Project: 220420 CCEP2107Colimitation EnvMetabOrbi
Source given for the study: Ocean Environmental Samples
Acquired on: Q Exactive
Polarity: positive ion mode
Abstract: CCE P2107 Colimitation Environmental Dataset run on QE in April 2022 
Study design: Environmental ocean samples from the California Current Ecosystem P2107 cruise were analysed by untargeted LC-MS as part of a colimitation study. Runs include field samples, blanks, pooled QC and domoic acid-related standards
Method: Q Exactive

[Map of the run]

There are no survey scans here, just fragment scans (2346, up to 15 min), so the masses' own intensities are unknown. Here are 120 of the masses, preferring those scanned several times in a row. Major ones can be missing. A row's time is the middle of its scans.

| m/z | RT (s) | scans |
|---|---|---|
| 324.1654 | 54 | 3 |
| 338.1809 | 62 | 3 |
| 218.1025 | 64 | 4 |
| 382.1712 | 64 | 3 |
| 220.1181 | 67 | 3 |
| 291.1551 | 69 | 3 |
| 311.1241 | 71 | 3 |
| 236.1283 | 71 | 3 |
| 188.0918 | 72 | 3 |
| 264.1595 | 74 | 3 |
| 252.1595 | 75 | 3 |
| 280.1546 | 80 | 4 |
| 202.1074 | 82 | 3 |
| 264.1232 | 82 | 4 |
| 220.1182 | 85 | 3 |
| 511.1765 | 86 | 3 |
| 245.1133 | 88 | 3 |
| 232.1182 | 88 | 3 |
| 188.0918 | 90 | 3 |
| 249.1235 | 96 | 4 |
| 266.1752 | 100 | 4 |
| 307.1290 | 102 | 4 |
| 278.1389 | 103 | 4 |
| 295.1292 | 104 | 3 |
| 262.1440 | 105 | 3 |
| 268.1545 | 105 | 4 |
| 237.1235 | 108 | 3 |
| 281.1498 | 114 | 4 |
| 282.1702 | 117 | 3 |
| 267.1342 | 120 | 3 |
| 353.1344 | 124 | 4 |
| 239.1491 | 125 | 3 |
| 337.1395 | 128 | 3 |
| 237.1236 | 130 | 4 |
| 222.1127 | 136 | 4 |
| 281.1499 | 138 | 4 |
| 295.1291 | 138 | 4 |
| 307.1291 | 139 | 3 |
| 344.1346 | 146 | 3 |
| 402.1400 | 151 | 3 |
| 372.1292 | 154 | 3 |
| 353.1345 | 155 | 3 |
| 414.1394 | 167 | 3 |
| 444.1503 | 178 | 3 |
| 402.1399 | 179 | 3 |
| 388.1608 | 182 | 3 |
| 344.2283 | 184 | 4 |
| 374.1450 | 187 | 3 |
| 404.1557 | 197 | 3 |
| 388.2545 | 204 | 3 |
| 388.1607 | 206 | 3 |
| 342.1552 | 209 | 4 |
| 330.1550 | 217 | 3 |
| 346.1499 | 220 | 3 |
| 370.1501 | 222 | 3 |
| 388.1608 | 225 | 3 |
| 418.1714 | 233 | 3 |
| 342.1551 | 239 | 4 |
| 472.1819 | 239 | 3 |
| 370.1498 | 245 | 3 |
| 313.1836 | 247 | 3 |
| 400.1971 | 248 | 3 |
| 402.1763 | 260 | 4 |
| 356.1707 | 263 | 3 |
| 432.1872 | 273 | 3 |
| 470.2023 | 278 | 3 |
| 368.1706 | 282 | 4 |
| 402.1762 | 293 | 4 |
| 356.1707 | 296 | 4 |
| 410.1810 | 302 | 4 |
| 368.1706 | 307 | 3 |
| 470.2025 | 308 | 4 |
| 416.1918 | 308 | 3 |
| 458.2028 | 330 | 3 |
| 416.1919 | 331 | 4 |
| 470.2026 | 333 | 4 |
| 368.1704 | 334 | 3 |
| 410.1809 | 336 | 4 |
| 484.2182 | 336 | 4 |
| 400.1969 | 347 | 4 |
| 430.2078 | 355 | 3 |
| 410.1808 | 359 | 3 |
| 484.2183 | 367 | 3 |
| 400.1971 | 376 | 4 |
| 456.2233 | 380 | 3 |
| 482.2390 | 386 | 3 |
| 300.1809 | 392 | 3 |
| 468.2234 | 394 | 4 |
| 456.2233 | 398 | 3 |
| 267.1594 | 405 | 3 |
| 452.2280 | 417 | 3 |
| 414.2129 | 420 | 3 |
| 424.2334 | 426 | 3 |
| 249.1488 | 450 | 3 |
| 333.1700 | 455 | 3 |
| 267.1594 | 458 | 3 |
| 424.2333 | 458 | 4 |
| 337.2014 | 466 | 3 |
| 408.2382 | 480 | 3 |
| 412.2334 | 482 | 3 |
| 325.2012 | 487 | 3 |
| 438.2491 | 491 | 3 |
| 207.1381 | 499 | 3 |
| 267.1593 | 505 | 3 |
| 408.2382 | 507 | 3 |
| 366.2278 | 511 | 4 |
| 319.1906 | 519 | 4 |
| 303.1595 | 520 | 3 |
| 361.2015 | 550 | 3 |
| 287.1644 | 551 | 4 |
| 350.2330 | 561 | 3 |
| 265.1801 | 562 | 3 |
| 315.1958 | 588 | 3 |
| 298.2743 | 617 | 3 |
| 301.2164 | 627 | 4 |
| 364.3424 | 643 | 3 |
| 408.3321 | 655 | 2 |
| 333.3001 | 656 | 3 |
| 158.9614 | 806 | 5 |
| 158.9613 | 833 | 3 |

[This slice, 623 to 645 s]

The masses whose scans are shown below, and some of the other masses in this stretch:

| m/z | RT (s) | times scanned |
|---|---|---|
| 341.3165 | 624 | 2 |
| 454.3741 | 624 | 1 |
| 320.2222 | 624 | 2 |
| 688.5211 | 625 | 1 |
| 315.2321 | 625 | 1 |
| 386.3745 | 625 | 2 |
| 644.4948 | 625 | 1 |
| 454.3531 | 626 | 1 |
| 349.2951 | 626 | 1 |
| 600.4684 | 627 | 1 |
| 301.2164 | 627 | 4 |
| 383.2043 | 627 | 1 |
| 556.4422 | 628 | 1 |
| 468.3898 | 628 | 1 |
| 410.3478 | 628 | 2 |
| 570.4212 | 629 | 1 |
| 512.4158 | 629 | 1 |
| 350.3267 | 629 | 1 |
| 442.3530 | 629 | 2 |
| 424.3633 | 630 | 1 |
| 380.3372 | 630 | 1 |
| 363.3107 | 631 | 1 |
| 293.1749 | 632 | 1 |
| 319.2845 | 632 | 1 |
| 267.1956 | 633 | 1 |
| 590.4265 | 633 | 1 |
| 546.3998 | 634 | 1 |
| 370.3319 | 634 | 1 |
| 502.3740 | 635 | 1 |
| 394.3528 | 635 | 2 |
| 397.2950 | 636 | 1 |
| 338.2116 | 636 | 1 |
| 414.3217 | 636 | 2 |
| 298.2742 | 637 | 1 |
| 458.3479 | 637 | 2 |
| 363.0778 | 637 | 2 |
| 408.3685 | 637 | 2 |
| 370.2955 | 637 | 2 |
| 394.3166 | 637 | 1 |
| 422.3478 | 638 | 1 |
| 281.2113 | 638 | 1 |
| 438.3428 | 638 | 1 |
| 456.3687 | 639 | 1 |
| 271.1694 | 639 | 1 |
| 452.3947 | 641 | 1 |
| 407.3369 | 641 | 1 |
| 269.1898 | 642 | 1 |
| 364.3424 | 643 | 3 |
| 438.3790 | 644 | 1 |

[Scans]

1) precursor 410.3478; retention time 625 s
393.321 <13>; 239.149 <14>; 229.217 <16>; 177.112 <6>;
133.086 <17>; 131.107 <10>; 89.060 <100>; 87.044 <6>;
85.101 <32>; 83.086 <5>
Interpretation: [M+NH4]+ of C21H44O6; a weak lead is 2-[2-[2-[2-(2-undecoxyethoxy)ethoxy]ethoxy]ethoxy]ethanol, CCCCCCCCCCCOCCOCCOCCOCCOCCO or something close to it. (p = 0.51). Class: Organooxygen compounds.
Peak assignments:
  83.086 = C6H11+
  85.101 = C6H13+
  87.044 = C4H7O2+
  131.107 = C7H15O2+
  239.149 = C10H23O6+ (loss of C11H25N)
  393.321 = C21H45O6+ (loss of NH3)

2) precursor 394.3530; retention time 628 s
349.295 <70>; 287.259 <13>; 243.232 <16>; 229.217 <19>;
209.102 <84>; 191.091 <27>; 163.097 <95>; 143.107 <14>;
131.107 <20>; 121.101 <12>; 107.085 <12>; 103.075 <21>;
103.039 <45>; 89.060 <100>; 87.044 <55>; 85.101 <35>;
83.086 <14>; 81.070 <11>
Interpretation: C21H48NO5+; most likely C21H44O5 as [M+NH4]+. No structure assigned. (p = 0.86).
Peak assignments:
  81.070 = C6H9+
  83.086 = C6H11+
  85.101 = C6H13+
  87.044 = C4H7O2+
  103.039 = C4H7O3+
  103.075 = C5H11O2+
  107.085 = C8H11+
  131.107 = C7H15O2+
  143.107 = C8H15O2+
  163.097 = C7H15O4+
  349.295 = C19H41O5+ (loss of C2H7N)

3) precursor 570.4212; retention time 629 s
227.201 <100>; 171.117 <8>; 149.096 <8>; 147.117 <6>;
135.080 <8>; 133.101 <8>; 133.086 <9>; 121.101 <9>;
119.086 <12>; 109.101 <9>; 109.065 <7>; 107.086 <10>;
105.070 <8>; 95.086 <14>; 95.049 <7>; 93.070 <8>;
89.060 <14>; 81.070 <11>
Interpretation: C28H60NO10+; most likely C28H56O10 as [M+NH4]+. No structure assigned. (p = 0.96).
Candidates for C28H56O10 [M+NH4]+, with the chance of each:
  CCCCCCCCCCCC(=O)OCCOCCOCCOCCOCCOCCOCCOCCO, p=0.49
  something else, p=0.51
Peak assignments:
  81.070 = C6H9+
  89.060 = C4H9O2+
  93.070 = C7H9+
  95.049 = C6H7O+
  95.086 = C7H11+
  105.070 = C8H9+
  107.086 = C8H11+
  109.065 = C7H9O+
  109.101 = C8H13+
  119.086 = C9H11+
  147.117 = C11H15+
  149.096 = C10H13O+
  171.117 = C13H15+
  227.201 = C14H27O2+

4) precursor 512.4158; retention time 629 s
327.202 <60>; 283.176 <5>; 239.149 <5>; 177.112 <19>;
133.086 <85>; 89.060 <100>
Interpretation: C26H58NO8+; most likely C26H54O8 as [M+NH4]+. No structure assigned. (p = 0.96). Class: Organooxygen compounds.
Peak assignments:
  89.060 = C4H9O2+
  177.112 = C8H17O4+
  239.149 = C10H23O6+
  283.176 = C12H27O7+
  327.202 = C14H31O8+ (loss of C12H27N)

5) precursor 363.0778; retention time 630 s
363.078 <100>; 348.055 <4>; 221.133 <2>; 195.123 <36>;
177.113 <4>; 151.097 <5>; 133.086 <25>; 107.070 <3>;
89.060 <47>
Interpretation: Formula candidates: C10H19O14+ 0.78. If right, neutral C10H18O14, [M+H]+. Under C10H19O14+: fragment formulas: 151.097 C6H15O4+, 107.070 C4H11O3+, 89.060 C4H9O2+. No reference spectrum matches.

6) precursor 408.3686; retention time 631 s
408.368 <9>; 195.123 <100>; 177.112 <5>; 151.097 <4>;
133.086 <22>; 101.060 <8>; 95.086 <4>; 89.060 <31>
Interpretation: [M+NH4]+ of C22H46O5; a weak lead is 2-[2-[2-(2-tetradecoxyethoxy)ethoxy]ethoxy]ethanol, CCCCCCCCCCCCCCOCCOCCOCCOCCO or something close to it. (p = 0.58). Class: Organooxygen compounds.
Peak assignments:
  95.086 = C7H11+
  101.060 = C5H9O2+
  151.097 = C6H15O4+
  195.123 = C8H19O5+
  408.368 = C22H50NO5+ (precursor)

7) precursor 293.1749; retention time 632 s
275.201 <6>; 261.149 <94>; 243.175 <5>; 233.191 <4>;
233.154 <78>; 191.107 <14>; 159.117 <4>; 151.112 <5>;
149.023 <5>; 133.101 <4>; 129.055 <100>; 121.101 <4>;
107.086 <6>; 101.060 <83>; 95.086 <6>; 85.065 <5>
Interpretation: C17H25O4+; most likely C17H24O4 as [M+H]+. No structure assigned. (p = 0.98).
Candidates for C17H24O4 [M+H]+, with the chance of each:
  COC(=O)CCCC(=O)c1cc(C(C)C)c(OC)cc1C, p=0.11
  methyl 5-(4-ethoxy-2,3,6-trimethylphenyl)-5-oxopentanoate, CCOc1cc(C)c(C(=O)CCCC(=O)OC)c(C)c1C, p=0.06
  something else, p=0.83
Peak assignments:
  85.065 = C5H9O+
  95.086 = C7H11+ (loss of C10H14O4)
  101.060 = C5H9O2+ (loss of C12H16O2)
  107.086 = C8H11+ (loss of C9H14O4)
  129.055 = C6H9O3+ (loss of C11H16O)
  149.023 = C8H5O3+ (loss of C9H20O)
  151.112 = C10H15O+ (loss of C7H10O3)
  159.117 = C12H15+ (loss of C5H10O4)
  191.107 = C12H15O2+ (loss of C5H10O2)
  233.154 = C15H21O2+ (loss of C2H4O2)
  261.149 = C16H21O3+ (loss of CH4O)

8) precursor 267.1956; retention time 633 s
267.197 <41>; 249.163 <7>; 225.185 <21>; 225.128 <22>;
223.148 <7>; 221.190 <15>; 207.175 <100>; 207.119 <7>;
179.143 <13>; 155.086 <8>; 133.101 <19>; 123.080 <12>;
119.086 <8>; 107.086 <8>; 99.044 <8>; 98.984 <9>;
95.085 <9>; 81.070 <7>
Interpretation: Composition C16H27O3+; not identified further. (p = 0.99).
Peak assignments:
  81.070 = C6H9+ (loss of C10H18O3)
  95.085 = C7H11+ (loss of C9H16O3)
  99.044 = C5H7O2+ (loss of C11H20O)
  107.086 = C8H11+ (loss of C8H16O3)
  119.086 = C9H11+ (loss of C7H16O3)
  123.080 = C8H11O+ (loss of C8H16O2)
  179.143 = C12H19O+ (loss of C4H8O2)
  207.175 = C14H23O+ (loss of C2H4O2)
  221.190 = C15H25O+ (loss of CH2O2)
  225.185 = C14H25O2+ (loss of C2H2O)
  267.197 = C16H27O3+ (precursor)

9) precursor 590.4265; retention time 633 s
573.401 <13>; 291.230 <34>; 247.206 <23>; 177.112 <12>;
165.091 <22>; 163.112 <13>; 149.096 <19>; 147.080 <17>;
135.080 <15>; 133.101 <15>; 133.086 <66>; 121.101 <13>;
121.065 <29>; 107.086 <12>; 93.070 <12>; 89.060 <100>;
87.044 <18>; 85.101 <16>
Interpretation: [M+NH4]+ of C31H56O9; a weak lead is CCCCCCCCCc1ccc(OCCOCCOCCOCCOCCOCCOCCOCCO)cc1 or something close to it. (p = 0.52). Class: Phenol ethers.
Candidates for C31H56O9 [M+NH4]+, with the chance of each:
  CCCCCCCCCc1ccc(OCCOCCOCCOCCOCCOCCOCCOCCO)cc1, p=0.30
  CCCCCCC(C)(C)c1ccc(OCCOCCOCCOCCOCCOCCOCCOCCO)cc1, p=0.20
  something else, p=0.50
Peak assignments:
  85.101 = C6H13+
  87.044 = C4H7O2+
  93.070 = C7H9+
  107.086 = C8H11+
  121.065 = C8H9O+
  147.080 = C10H11O+
  149.096 = C10H13O+
  163.112 = C11H15O+
  165.091 = C10H13O2+
  247.206 = C17H27O+
  573.401 = C31H57O9+ (loss of NH3)

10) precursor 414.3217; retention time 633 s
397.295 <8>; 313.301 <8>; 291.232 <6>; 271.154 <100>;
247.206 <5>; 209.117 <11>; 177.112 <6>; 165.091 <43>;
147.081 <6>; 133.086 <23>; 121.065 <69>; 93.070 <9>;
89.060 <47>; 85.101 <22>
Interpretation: C23H44NO5+; most likely C23H40O5 as [M+NH4]+. No structure assigned. (p = 1.00).
Peak assignments:
  85.101 = C6H13+
  93.070 = C7H9+
  121.065 = C8H9O+
  147.081 = C10H11O+
  165.091 = C10H13O2+
  209.117 = C12H17O3+
  271.154 = C14H23O5+ (loss of C9H21N)
  397.295 = C23H41O5+ (loss of NH3)

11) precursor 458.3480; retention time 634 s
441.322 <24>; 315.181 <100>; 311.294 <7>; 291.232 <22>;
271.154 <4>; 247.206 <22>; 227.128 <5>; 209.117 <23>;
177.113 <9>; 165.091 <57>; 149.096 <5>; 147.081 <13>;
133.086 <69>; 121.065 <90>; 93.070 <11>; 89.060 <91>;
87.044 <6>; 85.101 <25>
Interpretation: C25H48NO6+; most likely C25H44O6 as [M+NH4]+. No structure assigned. (p = 1.00). Class: Benzene and substituted derivatives.
Candidates for C25H44O6 [M+NH4]+, with the chance of each:
  CCCCCCC(C)(C)c1ccc(OCCOCCOCCOCCOCCO)cc1, p=0.28
  CCCCCCCCCc1ccc(OCCOCCOCCOCCOCCO)cc1, p=0.14
  something else, p=0.58
Peak assignments:
  85.101 = C6H13+
  87.044 = C4H7O2+
  93.070 = C7H9+
  121.065 = C8H9O+
  147.081 = C10H11O+
  149.096 = C10H13O+
  165.091 = C10H13O2+
  209.117 = C12H17O3+
  227.128 = C12H19O4+
  247.206 = C17H27O+
  271.154 = C14H23O5+ (loss of C11H25NO)
  311.294 = C20H39O2+ (loss of C5H9NO4)
  315.181 = C16H27O6+ (loss of C9H21N)
  441.322 = C25H45O6+ (loss of NH3)

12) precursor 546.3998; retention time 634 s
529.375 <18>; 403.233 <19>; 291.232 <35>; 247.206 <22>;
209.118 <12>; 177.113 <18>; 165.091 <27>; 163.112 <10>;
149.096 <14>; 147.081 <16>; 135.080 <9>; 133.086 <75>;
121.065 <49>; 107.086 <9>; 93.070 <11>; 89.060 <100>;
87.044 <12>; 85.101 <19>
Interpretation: [M+NH4]+ of C29H52O8; a weak lead is CCCCCCCCCc1ccc(OCCOCCOCCOCCOCCOCCOCCO)cc1 or something close to it. (p = 0.52).
Candidates for C29H52O8 [M+NH4]+, with the chance of each:
  CCCCCCCCCc1ccc(OCCOCCOCCOCCOCCOCCOCCO)cc1, p=0.23
  CCCCCCC(C)(C)c1ccc(OCCOCCOCCOCCOCCOCCOCCO)cc1, p=0.11
  CCCCCCCCCc1ccccc1OCCOCCOCCOCCOCCOCCOCCO, p=0.05
  CCC(C)CCC(CC)c1ccc(OCCOCCOCCOCCOCCOCCOCCO)cc1, p=0.04
  something else, p=0.57
Peak assignments:
  85.101 = C6H13+
  87.044 = C4H7O2+
  93.070 = C7H9+
  107.086 = C8H11+
  121.065 = C8H9O+
  147.081 = C10H11O+
  149.096 = C10H13O+
  163.112 = C11H15O+
  165.091 = C10H13O2+
  209.118 = C12H17O3+
  247.206 = C17H27O+
  291.232 = C19H31O2+
  403.233 = C20H35O8+ (loss of C9H21N)
  529.375 = C29H53O8+ (loss of NH3)

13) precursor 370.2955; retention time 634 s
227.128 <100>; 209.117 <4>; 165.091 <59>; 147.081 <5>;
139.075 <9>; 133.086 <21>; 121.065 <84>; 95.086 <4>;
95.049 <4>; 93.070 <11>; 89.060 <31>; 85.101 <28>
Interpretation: C21H40NO4+; most likely C21H36O4 as [M+NH4]+. No structure assigned. (p = 0.99). Class: Phenol ethers.
Candidates for C21H36O4 [M+NH4]+, with the chance of each:
  CCCCCCC(C)(C)c1ccc(OCCOCCOCCO)cc1, p=0.29
  something else, p=0.71
Peak assignments:
  85.101 = C6H13+
  93.070 = C7H9+
  95.049 = C6H7O+
  95.086 = C7H11+
  121.065 = C8H9O+
  139.075 = C8H11O2+
  147.081 = C10H11O+
  165.091 = C10H13O2+
  227.128 = C12H19O4+ (loss of C9H21N)

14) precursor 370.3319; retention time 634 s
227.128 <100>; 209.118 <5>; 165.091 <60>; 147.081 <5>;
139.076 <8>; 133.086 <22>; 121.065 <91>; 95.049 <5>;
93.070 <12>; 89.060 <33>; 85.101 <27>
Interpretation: Tentative composition C22H44NO3+. (p = 0.69).
Peak assignments:
  85.101 = C6H13+
  93.070 = C7H9+
  95.049 = C6H7O+
  121.065 = C8H9O+
  139.076 = C8H11O2+
  147.081 = C10H11O+
  165.091 = C10H13O2+

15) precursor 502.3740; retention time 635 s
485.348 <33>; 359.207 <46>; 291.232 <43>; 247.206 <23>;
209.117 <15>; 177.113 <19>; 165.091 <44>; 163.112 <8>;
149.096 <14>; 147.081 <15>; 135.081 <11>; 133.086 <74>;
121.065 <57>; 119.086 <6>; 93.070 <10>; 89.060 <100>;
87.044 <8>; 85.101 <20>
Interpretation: C27H52NO7+; most likely C27H48O7 as [M+NH4]+. No structure assigned. (p = 0.99). Class: Benzene and substituted derivatives.
Candidates for C27H48O7 [M+NH4]+, with the chance of each:
  CCCCCCC(C)(C)c1ccc(OCCOCCOCCOCCOCCOCCO)cc1, p=0.21
  CCCCCCCCCc1ccc(OCCOCCOCCOCCOCCOCCO)cc1, p=0.14
  something else, p=0.65
Peak assignments:
  85.101 = C6H13+
  87.044 = C4H7O2+
  93.070 = C7H9+
  119.086 = C9H11+
  121.065 = C8H9O+
  147.081 = C10H11O+
  149.096 = C10H13O+
  163.112 = C11H15O+
  165.091 = C10H13O2+
  209.117 = C12H17O3+
  247.206 = C17H27O+
  359.207 = C18H31O7+ (loss of C9H21N)
  485.348 = C27H49O7+ (loss of NH3)

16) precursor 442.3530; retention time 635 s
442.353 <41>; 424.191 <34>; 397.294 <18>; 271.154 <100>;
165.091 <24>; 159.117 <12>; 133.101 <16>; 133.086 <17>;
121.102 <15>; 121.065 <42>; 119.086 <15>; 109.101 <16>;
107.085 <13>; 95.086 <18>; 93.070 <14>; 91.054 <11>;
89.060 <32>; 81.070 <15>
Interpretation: C25H48NO5+; most likely C25H44O5 as [M+NH4]+. No structure assigned. (p = 0.88).
Peak assignments:
  81.070 = C6H9+
  91.054 = C7H7+
  93.070 = C7H9+
  95.086 = C7H11+
  107.085 = C8H11+
  109.101 = C8H13+
  119.086 = C9H11+
  121.065 = C8H9O+
  159.117 = C12H15+
  165.091 = C10H13O2+
  271.154 = C14H23O5+ (loss of C11H25N)
  442.353 = C25H48NO5+ (precursor)

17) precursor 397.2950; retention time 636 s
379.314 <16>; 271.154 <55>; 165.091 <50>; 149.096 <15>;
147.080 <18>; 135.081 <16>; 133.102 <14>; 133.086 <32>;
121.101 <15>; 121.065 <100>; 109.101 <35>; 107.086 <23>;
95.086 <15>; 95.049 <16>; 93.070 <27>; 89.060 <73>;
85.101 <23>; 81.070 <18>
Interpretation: Appears at about the same time as scan 10, and the two masses fit one molecule, C23H40O5, as [M+NH4]+ there and [M+H]+ here. That would make the ion C23H41O5+.
Candidates for C23H40O5 [M+H]+, with the chance of each:
  nonoxynol 4, CCCCCCCCCc1ccc(OCCOCCOCCOCCO)cc1, p=0.22
  something else, p=0.78
Peak assignments:
  81.070 = C6H9+
  85.101 = C6H13+
  93.070 = C7H9+
  95.049 = C6H7O+
  95.086 = C7H11+
  107.086 = C8H11+
  109.101 = C8H13+
  121.065 = C8H9O+
  147.080 = C10H11O+
  149.096 = C10H13O+
  165.091 = C10H13O2+
  271.154 = C14H23O5+ (loss of C9H18)

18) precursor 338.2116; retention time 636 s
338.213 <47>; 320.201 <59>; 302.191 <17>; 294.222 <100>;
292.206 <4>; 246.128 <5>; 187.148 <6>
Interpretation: Composition C22H28NO2+; not identified further. (p = 1.00).
Peak assignments:
  187.148 = C14H19+ (loss of C8H9NO2)
  292.206 = C21H26N+ (loss of CH2O2)
  294.222 = C21H28N+ (loss of CO2)
  302.191 = C22H24N+ (loss of 2 H2O)
  320.201 = C22H26NO+ (loss of H2O)
  338.213 = C22H28NO2+ (precursor)

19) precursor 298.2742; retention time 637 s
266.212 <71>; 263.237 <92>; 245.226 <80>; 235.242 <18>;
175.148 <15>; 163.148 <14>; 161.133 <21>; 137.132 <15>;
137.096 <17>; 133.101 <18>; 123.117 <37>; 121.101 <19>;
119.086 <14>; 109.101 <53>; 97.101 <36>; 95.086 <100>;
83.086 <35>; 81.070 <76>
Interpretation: Composition C18H36NO2+; not identified further. (p = 1.00). Class: Fatty Acyls.
Peak assignments:
  81.070 = C6H9+
  83.086 = C6H11+
  95.086 = C7H11+
  97.101 = C7H13+
  109.101 = C8H13+ (loss of C10H23NO2)
  119.086 = C9H11+
  123.117 = C9H15+ (loss of C9H21NO2)
  137.096 = C9H13O+
  137.132 = C10H17+ (loss of C8H19NO2)
  161.133 = C12H17+
  163.148 = C12H19+
  235.242 = C17H31+ (loss of CH5NO2)
  245.226 = C18H29+ (loss of 2 H2O + NH3)
  263.237 = C18H31O+ (loss of H2O + NH3)

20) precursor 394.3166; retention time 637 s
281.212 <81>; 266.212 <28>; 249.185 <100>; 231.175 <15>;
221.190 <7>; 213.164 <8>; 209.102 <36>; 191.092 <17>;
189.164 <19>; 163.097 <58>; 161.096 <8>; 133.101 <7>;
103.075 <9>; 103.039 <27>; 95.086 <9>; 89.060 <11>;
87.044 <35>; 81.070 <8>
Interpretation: C20H44NO6+; most likely C20H40O6 as [M+NH4]+. No structure assigned. This scan alone may not settle the call. (p = 0.91).
Peak assignments:
  81.070 = C6H9+
  87.044 = C4H7O2+
  89.060 = C4H9O2+
  95.086 = C7H11+
  103.039 = C4H7O3+
  103.075 = C5H11O2+
  161.096 = C11H13O+
  163.097 = C7H15O4+
  189.164 = C14H21+
  191.092 = C8H15O5+
  209.102 = C8H17O6+ (loss of C12H27N)
  213.164 = C16H21+
  281.212 = C17H29O3+

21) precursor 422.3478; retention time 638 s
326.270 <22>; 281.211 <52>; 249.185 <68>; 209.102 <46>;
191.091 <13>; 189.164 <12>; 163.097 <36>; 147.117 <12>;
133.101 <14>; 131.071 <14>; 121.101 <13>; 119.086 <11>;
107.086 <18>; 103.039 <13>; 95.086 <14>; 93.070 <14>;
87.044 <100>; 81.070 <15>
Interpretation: Formula candidates: C22H48NO6+ 0.62. If right, neutral C22H44O6, [M+NH4]+. Under C22H48NO6+: assigned ions: 326.270 C19H36NO3+, 209.102 C8H17O6+, 191.091 C8H15O5+, 189.164 C14H21+, 163.097 C7H15O4+, 147.117 C11H15+, 131.071 C6H11O3+, 119.086 C9H11+, 107.086 C8H11+, 103.039 C4H7O3+, 95.086 C7H11+, 93.070 C7H9+, 87.044 C4H7O2+, 81.070 C6H9+. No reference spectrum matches.

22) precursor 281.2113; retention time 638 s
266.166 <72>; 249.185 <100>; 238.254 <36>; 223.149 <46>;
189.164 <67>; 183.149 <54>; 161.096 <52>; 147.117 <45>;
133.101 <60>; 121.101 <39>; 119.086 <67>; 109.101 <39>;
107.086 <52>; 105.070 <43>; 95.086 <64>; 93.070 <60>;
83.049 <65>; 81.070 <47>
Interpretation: Composition C17H29O3+; not identified further. (p = 1.00).
Peak assignments:
  81.070 = C6H9+
  83.049 = C5H7O+ (loss of C12H22O2)
  93.070 = C7H9+ (loss of C10H20O3)
  95.086 = C7H11+ (loss of C10H18O3)
  105.070 = C8H9+ (loss of C9H20O3)
  107.086 = C8H11+ (loss of C9H18O3)
  109.101 = C8H13+ (loss of C9H16O3)
  119.086 = C9H11+ (loss of C8H18O3)
  147.117 = C11H15+ (loss of C6H14O3)
  189.164 = C14H21+ (loss of C3H8O3)
  249.185 = C16H25O2+ (loss of CH4O)

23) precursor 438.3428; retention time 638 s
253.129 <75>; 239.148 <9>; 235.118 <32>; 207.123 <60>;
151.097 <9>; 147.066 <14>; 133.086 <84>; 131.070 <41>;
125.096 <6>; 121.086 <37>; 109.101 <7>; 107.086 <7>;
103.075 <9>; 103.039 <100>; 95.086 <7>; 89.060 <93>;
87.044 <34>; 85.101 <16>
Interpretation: C22H48NO7+; most likely C22H44O7 as [M+NH4]+. No structure assigned. (p = 0.97).
Peak assignments:
  85.101 = C6H13+
  87.044 = C4H7O2+
  89.060 = C4H9O2+
  95.086 = C7H11+
  103.039 = C4H7O3+
  103.075 = C5H11O2+
  107.086 = C8H11+
  109.101 = C8H13+
  125.096 = C8H13O+
  131.070 = C6H11O3+
  147.066 = C6H11O4+
  151.097 = C6H15O4+
  207.123 = C9H19O5+
  235.118 = C10H19O6+
  253.129 = C10H21O7+ (loss of C12H27N)

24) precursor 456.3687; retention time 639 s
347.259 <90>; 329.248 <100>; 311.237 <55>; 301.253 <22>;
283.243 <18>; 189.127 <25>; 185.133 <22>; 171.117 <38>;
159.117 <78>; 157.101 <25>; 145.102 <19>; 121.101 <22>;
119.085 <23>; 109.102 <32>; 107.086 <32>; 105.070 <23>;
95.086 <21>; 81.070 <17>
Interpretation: Small ions: 171.117 C13H15+, 159.117 C12H15+, 157.101 C12H13+, 119.085 C9H11+, 109.102 C8H13+, 107.086 C8H11+, 105.070 C8H9+, 95.086 C7H11+, 81.070 C6H9+. Formula candidates: C26H50NO5+ 0.27. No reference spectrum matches.

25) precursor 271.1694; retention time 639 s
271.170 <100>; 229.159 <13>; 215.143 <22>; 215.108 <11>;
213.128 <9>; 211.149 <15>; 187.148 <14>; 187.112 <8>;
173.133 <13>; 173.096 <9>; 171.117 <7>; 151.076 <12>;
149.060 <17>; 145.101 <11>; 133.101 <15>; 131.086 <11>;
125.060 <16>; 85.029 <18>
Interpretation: Composition C18H23O2+; not identified further. (p = 1.00).
Peak assignments:
  85.029 = C4H5O2+ (loss of C14H18)
  125.060 = C7H9O2+ (loss of C11H14)
  131.086 = C10H11+ (loss of C8H12O2)
  149.060 = C9H9O2+ (loss of C9H14)
  151.076 = C9H11O2+ (loss of C9H12)
  171.117 = C13H15+ (loss of C5H8O2)
  173.096 = C12H13O+ (loss of C6H10O)
  173.133 = C13H17+ (loss of C5H6O2)
  187.112 = C13H15O+ (loss of C5H8O)
  187.148 = C14H19+ (loss of C4H4O2)
  211.149 = C16H19+ (loss of C2H4O2)
  213.128 = C15H17O+ (loss of C3H6O)
  215.108 = C14H15O2+ (loss of C4H8)
  215.143 = C15H19O+ (loss of C3H4O)
  229.159 = C16H21O+ (loss of C2H2O)
  271.170 = C18H23O2+ (precursor)

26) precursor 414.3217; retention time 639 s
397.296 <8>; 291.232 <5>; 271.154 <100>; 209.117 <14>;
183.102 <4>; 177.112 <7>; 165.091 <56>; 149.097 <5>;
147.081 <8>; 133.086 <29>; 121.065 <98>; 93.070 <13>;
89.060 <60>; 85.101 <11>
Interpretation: C23H44NO5+; most likely C23H40O5 as [M+NH4]+. No structure assigned. (p = 1.00).
Peak assignments:
  85.101 = C6H13+
  93.070 = C7H9+
  121.065 = C8H9O+
  147.081 = C10H11O+
  149.097 = C10H13O+
  165.091 = C10H13O2+
  183.102 = C10H15O3+
  209.117 = C12H17O3+
  271.154 = C14H23O5+ (loss of C9H21N)
  397.296 = C23H41O5+ (loss of NH3)

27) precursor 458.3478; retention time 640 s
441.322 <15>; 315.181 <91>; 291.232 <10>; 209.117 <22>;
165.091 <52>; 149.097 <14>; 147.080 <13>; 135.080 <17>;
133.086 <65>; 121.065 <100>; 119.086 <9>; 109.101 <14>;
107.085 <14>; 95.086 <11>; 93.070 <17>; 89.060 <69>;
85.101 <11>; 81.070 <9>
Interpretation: C25H48NO6+; most likely C25H44O6 as [M+NH4]+. No structure assigned. (p = 0.96). Class: Benzene and substituted derivatives.
Candidates for C25H44O6 [M+NH4]+, with the chance of each:
  CCCCCCC(C)(C)c1ccc(OCCOCCOCCOCCOCCO)cc1, p=0.28
  CCCCCCCCCc1ccc(OCCOCCOCCOCCOCCO)cc1, p=0.14
  something else, p=0.58
Peak assignments:
  81.070 = C6H9+
  85.101 = C6H13+
  93.070 = C7H9+
  95.086 = C7H11+
  107.085 = C8H11+
  109.101 = C8H13+
  119.086 = C9H11+
  121.065 = C8H9O+
  147.080 = C10H11O+
  149.097 = C10H13O+
  165.091 = C10H13O2+
  209.117 = C12H17O3+
  315.181 = C16H27O6+ (loss of C9H21N)
  441.322 = C25H45O6+ (loss of NH3)

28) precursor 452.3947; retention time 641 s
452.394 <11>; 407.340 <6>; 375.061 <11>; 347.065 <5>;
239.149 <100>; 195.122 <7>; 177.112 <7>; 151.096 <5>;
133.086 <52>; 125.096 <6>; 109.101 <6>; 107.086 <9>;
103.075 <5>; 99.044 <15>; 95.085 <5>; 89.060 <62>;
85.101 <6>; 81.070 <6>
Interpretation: C24H54NO6+; most likely C24H50O6 as [M+NH4]+. No structure assigned. (p = 0.90). Class: Organooxygen compounds.
Peak assignments:
  81.070 = C6H9+
  85.101 = C6H13+
  95.085 = C7H11+
  99.044 = C5H7O2+
  103.075 = C5H11O2+
  107.086 = C8H11+
  109.101 = C8H13+
  125.096 = C8H13O+
  151.096 = C6H15O4+
  239.149 = C10H23O6+
  452.394 = C24H54NO6+ (precursor)

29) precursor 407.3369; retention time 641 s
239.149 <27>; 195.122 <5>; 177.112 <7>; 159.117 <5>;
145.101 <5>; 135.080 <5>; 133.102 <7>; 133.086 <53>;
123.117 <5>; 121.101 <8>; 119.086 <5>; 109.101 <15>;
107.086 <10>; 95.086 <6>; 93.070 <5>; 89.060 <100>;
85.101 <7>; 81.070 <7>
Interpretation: C22H47O6+; most likely C22H46O6 as [M+H]+. No structure assigned. (p = 0.99). Class: Organooxygen compounds.
Peak assignments:
  81.070 = C6H9+
  85.101 = C6H13+
  93.070 = C7H9+
  95.086 = C7H11+
  107.086 = C8H11+
  109.101 = C8H13+
  119.086 = C9H11+
  123.117 = C9H15+
  159.117 = C12H15+
  239.149 = C10H23O6+ (loss of C12H24)

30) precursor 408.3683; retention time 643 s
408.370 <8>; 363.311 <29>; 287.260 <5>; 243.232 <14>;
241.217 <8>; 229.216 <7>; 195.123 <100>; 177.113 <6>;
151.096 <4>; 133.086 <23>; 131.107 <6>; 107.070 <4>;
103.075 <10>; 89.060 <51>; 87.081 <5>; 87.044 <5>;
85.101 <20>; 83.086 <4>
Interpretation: C22H50NO5+; most likely C22H46O5 as [M+NH4]+. No structure assigned. (p = 0.80).
Candidates for C22H46O5 [M+NH4]+, with the chance of each:
  2-[2-[2-(2-tetradecoxyethoxy)ethoxy]ethoxy]ethanol, CCCCCCCCCCCCCCOCCOCCOCCOCCO, p=0.47
  something else, p=0.53
Peak assignments:
  83.086 = C6H11+
  85.101 = C6H13+
  87.044 = C4H7O2+
  87.081 = C5H11O+
  103.075 = C5H11O2+
  107.070 = C4H11O3+
  131.107 = C7H15O2+
  151.096 = C6H15O4+
  195.123 = C8H19O5+
  363.311 = C20H43O5+ (loss of C2H7N)
  408.370 = C22H50NO5+ (precursor)

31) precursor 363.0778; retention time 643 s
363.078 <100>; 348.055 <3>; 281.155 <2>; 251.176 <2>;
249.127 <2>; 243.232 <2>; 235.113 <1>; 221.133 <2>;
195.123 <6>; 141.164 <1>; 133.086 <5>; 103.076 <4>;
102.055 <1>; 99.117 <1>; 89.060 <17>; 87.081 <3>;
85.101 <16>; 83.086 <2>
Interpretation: Formula candidates: C10H19O14+ 0.76; C13H20N2O6PS+ 0.09. If right, neutral C10H18O14, [M+H]+. Under C10H19O14+: assigned product ions: 103.076 C5H11O2+, 89.060 C4H9O2+, 87.081 C5H11O+, 85.101 C6H13+, 83.086 C6H11+. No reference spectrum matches.

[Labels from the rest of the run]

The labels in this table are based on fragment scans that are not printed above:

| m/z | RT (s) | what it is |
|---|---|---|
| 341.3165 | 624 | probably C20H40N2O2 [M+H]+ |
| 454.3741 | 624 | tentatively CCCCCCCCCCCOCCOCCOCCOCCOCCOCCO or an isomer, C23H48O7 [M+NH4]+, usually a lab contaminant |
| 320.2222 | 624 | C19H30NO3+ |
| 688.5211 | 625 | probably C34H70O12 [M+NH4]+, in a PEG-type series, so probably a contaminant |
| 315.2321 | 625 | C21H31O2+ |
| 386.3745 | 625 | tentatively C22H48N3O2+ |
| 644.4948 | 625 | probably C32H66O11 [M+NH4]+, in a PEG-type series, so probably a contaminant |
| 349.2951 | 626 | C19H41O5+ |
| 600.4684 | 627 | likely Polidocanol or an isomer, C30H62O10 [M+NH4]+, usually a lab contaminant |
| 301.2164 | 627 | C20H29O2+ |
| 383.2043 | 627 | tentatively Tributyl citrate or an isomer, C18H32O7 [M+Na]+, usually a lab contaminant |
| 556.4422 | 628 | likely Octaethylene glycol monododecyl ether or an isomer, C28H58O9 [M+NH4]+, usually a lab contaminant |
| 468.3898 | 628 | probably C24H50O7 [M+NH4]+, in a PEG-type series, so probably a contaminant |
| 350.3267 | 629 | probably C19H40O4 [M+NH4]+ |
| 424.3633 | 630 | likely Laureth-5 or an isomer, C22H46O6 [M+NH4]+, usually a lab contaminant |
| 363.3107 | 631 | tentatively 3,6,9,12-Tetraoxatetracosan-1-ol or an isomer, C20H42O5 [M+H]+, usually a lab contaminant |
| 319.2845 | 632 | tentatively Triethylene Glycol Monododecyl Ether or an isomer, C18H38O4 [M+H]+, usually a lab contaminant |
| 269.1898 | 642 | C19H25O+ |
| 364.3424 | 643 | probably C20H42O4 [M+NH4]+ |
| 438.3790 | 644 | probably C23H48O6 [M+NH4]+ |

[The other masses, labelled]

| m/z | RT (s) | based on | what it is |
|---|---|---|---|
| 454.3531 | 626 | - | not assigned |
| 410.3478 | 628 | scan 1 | tentatively 2-[2-[2-[2-(2-undecoxyethoxy)ethoxy]ethoxy]ethoxy]ethanol or an isomer, C21H44O6 [M+NH4]+, usually a lab contaminant |
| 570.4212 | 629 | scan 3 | probably C28H56O10 [M+NH4]+ |
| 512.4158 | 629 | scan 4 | probably C26H54O8 [M+NH4]+, in a PEG-type series, so probably a contaminant |
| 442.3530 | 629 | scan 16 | probably C25H44O5 [M+NH4]+ |
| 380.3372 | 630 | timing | probably [M+NH4]+ of the molecule that gives 363.3107 (tentatively 3,6,9,12-Tetraoxatetracosan-1-ol or an isomer), usually a lab contaminant |
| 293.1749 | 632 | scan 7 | probably C17H24O4 [M+H]+ |
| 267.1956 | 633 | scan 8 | C16H27O3+ |
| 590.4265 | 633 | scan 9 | tentatively CCCCCCCCCc1ccc(OCCOCCOCCOCCOCCOCCOCCOCCO)cc1 or an isomer, C31H56O9 [M+NH4]+, usually a lab contaminant |
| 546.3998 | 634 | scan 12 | tentatively CCCCCCCCCc1ccc(OCCOCCOCCOCCOCCOCCOCCO)cc1 or an isomer, C29H52O8 [M+NH4]+, usually a lab contaminant |
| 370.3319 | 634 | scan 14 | tentatively C22H44NO3+ |
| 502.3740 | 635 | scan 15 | probably C27H48O7 [M+NH4]+, in a PEG-type series, so probably a contaminant |
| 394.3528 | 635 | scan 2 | probably C21H44O5 [M+NH4]+ |
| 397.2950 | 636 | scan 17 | probably C23H40O5 [M+H]+ |
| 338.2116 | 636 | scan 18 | C22H28NO2+ |
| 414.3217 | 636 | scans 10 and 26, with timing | probably [M+NH4]+ of the molecule that gives 397.2950 (C23H40O5) |
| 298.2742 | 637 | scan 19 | C18H36NO2+ |
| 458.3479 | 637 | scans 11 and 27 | probably C25H44O6 [M+NH4]+, in a PEG-type series, so probably a contaminant |
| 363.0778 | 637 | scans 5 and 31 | not assigned |
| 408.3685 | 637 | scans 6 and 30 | tentatively 2-[2-[2-(2-tetradecoxyethoxy)ethoxy]ethoxy]ethanol or an isomer, C22H46O5 [M+NH4]+, usually a lab contaminant |
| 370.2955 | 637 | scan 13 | probably C21H36O4 [M+NH4]+, in a PEG-type series, so probably a contaminant |
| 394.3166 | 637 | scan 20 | probably C20H40O6 [M+NH4]+ |
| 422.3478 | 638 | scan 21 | not assigned |
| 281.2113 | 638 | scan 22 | C17H29O3+ |
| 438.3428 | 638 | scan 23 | probably C22H44O7 [M+NH4]+ |
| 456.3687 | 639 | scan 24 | not assigned |
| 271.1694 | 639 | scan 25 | C18H23O2+ |
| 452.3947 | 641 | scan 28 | probably C24H50O6 [M+NH4]+ |
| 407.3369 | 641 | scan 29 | probably C22H46O6 [M+H]+ |

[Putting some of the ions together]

- At 631 s, 2 masses probably come from one molecule, tentatively 3,6,9,12-Tetraoxatetracosan-1-ol or an isomer (C20H42O5), usually a lab contaminant: 363.3107 [M+H]+ and 380.3372 [M+NH4]+.
- At 636 s, 2 masses probably come from one molecule, C23H40O5: 397.2950 [M+H]+ and 414.3217 [M+NH4]+.